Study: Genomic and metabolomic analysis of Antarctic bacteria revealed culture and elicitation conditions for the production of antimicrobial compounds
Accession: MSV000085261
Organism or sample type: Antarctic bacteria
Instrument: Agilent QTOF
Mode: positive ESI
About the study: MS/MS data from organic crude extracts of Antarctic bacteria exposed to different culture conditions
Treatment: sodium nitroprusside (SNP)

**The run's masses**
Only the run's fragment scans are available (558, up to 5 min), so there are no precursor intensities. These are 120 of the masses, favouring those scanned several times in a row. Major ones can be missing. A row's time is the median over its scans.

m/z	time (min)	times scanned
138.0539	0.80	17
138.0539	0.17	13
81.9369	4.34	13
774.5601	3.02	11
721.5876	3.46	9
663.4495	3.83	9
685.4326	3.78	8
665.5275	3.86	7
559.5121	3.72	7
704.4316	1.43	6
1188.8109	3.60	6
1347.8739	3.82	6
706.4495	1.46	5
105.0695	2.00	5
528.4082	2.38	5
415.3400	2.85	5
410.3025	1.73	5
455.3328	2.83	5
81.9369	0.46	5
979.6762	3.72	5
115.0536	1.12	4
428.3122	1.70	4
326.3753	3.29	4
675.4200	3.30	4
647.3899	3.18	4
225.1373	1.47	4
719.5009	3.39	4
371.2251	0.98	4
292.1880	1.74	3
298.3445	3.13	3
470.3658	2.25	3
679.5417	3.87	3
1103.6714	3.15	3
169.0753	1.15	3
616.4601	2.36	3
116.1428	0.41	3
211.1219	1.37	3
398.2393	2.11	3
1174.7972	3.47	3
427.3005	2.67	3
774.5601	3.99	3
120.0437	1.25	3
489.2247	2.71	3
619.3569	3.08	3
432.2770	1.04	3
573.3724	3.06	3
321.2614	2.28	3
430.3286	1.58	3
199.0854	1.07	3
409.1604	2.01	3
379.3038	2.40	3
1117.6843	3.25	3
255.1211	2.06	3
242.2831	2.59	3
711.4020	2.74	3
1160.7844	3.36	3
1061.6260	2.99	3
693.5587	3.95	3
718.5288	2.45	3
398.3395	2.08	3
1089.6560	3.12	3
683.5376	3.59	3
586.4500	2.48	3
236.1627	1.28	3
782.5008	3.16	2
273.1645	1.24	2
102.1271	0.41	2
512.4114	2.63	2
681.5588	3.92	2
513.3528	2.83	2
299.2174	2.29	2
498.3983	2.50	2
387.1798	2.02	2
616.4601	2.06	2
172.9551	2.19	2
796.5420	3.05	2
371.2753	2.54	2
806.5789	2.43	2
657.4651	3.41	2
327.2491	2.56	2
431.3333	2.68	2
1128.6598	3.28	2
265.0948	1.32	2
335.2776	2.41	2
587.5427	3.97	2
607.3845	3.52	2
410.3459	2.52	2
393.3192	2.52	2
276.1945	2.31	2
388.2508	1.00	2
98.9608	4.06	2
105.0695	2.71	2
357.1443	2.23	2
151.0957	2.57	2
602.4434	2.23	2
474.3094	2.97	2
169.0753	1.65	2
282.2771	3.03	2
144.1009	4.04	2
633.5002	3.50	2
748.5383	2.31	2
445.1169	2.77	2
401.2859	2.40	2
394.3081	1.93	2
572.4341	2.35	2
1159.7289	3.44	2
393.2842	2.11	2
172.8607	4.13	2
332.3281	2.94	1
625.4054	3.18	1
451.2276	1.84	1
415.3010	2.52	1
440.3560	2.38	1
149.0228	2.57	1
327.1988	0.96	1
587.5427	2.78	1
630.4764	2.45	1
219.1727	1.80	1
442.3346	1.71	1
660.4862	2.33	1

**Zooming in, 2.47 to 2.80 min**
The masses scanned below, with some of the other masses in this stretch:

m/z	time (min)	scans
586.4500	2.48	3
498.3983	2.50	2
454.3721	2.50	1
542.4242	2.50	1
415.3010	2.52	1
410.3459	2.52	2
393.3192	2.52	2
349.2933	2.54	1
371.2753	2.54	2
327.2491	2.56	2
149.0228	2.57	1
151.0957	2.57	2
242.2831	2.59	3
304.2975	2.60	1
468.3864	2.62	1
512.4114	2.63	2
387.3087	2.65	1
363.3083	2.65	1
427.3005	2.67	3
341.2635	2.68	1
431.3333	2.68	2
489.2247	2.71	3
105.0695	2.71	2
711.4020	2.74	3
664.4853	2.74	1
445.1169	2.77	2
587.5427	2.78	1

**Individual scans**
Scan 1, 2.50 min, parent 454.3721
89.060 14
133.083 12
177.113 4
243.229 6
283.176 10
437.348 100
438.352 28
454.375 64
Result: Likely formula C23H48O7 ([M+NH4]+, ion C23H52NO7+). (p = 0.99). Class: Organooxygen compounds.
Chance of each structure for C23H48O7 [M+NH4]+:
- CCCCCCCCCCCOCCOCCOCCOCCOCCOCCO (0.50)
- not listed (0.50)

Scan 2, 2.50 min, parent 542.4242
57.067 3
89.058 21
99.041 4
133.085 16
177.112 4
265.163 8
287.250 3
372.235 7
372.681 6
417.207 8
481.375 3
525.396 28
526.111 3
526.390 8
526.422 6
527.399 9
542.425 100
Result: Losses from the precursor: NH3 to 525.396. The ion is C27H60NO9+. (p = 0.94) Class: Organooxygen compounds. This scan alone may not settle the call.

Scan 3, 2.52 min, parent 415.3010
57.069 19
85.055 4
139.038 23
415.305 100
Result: The ion is C21H44NaO6+. This ion alone may not settle the call.

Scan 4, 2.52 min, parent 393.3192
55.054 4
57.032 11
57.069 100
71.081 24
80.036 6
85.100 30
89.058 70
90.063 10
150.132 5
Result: [M+H]+ of C21H44O6; a weak lead is 2-[2-[2-[2-(2-undecoxyethoxy)ethoxy]ethoxy]ethoxy]ethanol, CCCCCCCCCCCOCCOCCOCCOCCOCCO or something close to it. (p = 0.55) Class: Organooxygen compounds.

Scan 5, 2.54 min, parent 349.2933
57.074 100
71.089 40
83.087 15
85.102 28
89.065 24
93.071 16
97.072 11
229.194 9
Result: Best ion formula, uncertain: C19H41O5+. This scan alone may not settle the call. Some main peaks are unassigned, so the spectrum may be mixed.

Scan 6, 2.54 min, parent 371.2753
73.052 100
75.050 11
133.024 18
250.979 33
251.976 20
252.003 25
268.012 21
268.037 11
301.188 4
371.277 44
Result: Best ion formula, uncertain: C19H40NaO5+. This ion alone may not settle the call. Some main peaks are unassigned, so the spectrum may be mixed.

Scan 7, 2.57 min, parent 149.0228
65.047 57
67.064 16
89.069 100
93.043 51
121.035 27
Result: The ion is C8H5O3+. This scan alone may not settle the call.

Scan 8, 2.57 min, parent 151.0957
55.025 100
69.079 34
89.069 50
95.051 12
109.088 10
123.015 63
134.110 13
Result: The ion is C6H15O4+. This scan alone may not settle the call. Some main peaks are unassigned, so the spectrum may be mixed.

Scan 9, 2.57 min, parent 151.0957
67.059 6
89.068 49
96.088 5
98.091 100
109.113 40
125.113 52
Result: The ion is C6H15O4+. This scan alone may not settle the call. Some main peaks are unassigned, so the spectrum may be mixed.

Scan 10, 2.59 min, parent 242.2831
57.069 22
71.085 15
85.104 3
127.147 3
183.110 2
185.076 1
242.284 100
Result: The ion is C16H36N+. (p = 1.00) Class: Organonitrogen compounds.

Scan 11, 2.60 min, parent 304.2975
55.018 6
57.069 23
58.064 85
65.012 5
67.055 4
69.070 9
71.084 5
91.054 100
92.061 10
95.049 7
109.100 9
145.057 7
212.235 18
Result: Benzododecinium, CCCCCCCCCCCC[N+](C)(C)Cc1ccccc1 or a close isomer (C21H38N, [M]+). (p = 0.92) Class: Benzene and substituted derivatives.

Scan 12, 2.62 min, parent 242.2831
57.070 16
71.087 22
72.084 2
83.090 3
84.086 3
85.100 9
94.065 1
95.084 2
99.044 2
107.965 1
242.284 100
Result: The ion is C16H36N+. This scan alone may not settle the call.

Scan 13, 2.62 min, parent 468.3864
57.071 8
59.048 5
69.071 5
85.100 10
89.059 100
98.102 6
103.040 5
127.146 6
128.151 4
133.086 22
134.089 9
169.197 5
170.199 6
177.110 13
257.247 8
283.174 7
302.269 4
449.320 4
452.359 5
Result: [M+NH4]+ of C24H50O7; a weak lead is Hexaethylene glycol monododecyl ether, CCCCCCCCCCCCOCCOCCOCCOCCOCCOCCO or something close to it. (p = 0.50) Class: Organooxygen compounds. This scan alone may not settle the call.

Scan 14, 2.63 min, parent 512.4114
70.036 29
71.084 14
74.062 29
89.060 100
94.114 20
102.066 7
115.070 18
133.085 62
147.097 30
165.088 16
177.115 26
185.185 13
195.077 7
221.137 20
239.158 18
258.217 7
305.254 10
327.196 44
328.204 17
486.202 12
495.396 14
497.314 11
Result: The ion is C26H58NO8+. This scan alone may not settle the call. Some main peaks are unassigned, so the spectrum may be mixed.

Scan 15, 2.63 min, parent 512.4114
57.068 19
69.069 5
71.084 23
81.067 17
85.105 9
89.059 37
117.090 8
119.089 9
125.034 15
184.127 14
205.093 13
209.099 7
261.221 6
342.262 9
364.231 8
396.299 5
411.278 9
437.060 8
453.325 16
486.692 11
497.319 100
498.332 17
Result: The ion is C26H58NO8+. This scan alone may not settle the call. Some main peaks are unassigned, so the spectrum may be mixed.

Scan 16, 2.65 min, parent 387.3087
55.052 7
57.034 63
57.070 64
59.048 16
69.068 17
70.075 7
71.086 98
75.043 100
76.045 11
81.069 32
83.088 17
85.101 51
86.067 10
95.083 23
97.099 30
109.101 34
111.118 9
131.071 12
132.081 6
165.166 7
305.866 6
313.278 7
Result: Likely formula C22H42O5 ([M+H]+, ion C22H43O5+). (p = 0.83)

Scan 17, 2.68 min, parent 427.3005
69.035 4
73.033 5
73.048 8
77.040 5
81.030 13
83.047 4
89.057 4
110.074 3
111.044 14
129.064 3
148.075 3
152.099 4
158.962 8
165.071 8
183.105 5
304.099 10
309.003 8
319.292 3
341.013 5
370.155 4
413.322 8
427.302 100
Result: Low-mass fragments fit 69.035 C4H5O+. No formula scored well. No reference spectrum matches.

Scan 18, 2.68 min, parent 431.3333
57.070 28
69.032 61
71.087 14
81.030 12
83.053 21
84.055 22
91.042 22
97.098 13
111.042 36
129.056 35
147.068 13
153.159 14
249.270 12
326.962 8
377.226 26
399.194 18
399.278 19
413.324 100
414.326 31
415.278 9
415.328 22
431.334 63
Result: Losses from the precursor: H2O to 413.324. Low-mass fragments fit 71.087 C5H11+, 57.070 C4H9+. No formula scored well. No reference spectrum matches.

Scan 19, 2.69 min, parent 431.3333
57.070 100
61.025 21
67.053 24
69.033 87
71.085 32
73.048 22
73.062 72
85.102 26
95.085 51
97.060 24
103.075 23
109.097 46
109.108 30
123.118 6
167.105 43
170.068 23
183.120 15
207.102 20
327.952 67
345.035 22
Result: Low-mass fragments fit 123.118 C9H15+, 85.102 C6H13+, 71.085 C5H11+, 57.070 C4H9+. No formula scored well. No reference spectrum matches.

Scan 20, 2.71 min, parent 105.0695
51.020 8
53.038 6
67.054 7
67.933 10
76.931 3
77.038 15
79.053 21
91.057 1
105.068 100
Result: The ion is C8H9+. (p = 1.00).
Chance of each structure for C8H10O [M+H-H2O]+:
- 1-Phenylethanol, CC(O)c1ccccc1 (0.11)
- 2-Methylbenzyl alcohol, Cc1ccccc1CO (0.06)
- 3-methylbenzyl alcohol, Cc1cccc(CO)c1 (0.04)
- 2-Phenylethanol, OCCc1ccccc1 (0.03)
- 4-Methylbenzyl alcohol, Cc1ccc(CO)cc1 (0.03)
- not listed (0.73)

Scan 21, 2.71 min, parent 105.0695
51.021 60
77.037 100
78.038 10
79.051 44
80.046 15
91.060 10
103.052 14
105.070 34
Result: The ion is C8H9+. This scan alone may not settle the call. Some main peaks are unassigned, so the spectrum may be mixed.

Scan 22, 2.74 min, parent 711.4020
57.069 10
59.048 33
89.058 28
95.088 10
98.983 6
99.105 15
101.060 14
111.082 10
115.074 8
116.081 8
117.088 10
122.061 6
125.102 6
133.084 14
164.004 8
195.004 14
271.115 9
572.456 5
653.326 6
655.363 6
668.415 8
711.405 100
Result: Low-mass fragments fit 89.058 C4H9O2+, 59.048 C3H7O+, 57.069 C4H9+. No formula scored well. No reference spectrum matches.

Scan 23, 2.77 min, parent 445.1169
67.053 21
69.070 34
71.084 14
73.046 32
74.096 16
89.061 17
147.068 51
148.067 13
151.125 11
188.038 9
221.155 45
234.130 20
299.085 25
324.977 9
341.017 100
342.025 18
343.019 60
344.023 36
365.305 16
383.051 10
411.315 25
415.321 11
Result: Low-mass fragments fit 89.061 C4H9O2+, 74.096 C4H12N+, 71.084 C5H11+, 69.070 C5H9+. No formula scored well. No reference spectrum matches.

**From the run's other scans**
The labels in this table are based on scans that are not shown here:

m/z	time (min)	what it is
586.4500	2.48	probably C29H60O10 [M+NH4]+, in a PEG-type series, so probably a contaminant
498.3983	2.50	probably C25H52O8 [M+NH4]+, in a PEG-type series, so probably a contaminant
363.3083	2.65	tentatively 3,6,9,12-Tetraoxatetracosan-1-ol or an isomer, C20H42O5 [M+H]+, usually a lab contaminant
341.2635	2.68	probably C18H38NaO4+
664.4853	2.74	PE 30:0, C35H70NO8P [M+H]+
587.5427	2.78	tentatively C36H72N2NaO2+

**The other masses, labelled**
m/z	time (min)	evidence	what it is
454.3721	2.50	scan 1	probably C23H48O7 [M+NH4]+, in a PEG-type series, so probably a contaminant
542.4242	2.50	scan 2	probably C27H60NO9+, in a PEG-type series, so probably a contaminant
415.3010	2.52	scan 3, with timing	probably [M+Na]+ of the molecule that gives 393.3192 (C21H44O6), usually a lab contaminant
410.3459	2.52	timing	probably [M+NH4]+ of the molecule that gives 393.3192 (C21H44O6), usually a lab contaminant
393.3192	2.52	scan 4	tentatively 2-[2-[2-[2-(2-undecoxyethoxy)ethoxy]ethoxy]ethoxy]ethanol or an isomer, C21H44O6 [M+H]+, usually a lab contaminant
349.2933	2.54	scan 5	tentatively C19H41O5+ (the spectrum may be mixed)
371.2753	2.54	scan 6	tentatively C19H40NaO5+ (the spectrum may be mixed)
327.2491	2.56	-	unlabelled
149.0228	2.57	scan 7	probably C8H5O3+
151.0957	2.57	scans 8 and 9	probably C6H15O4+ (the spectrum may be mixed)
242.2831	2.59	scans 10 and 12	C16H36N+
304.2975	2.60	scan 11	Benzododecinium or an isomer, C21H38N [M]+, usually a lab contaminant
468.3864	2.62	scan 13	tentatively Hexaethylene glycol monododecyl ether or an isomer, C24H50O7 [M+NH4]+, usually a lab contaminant
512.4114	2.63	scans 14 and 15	probably C26H58NO8+ (the spectrum may be mixed)
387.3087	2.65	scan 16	probably C22H42O5 [M+H]+
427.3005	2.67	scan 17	unlabelled
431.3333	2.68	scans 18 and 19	unlabelled
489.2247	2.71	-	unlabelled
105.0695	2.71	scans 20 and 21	C8H9+
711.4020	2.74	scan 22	unlabelled
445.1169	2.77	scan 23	unlabelled

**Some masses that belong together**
- At 2.52 min, 3 masses probably come from one molecule, tentatively 2-[2-[2-[2-(2-undecoxyethoxy)ethoxy]ethoxy]ethoxy]ethanol or an isomer (C21H44O6), usually a lab contaminant: 393.3192 [M+H]+, 415.3010 [M+Na]+ and 410.3459 [M+NH4]+.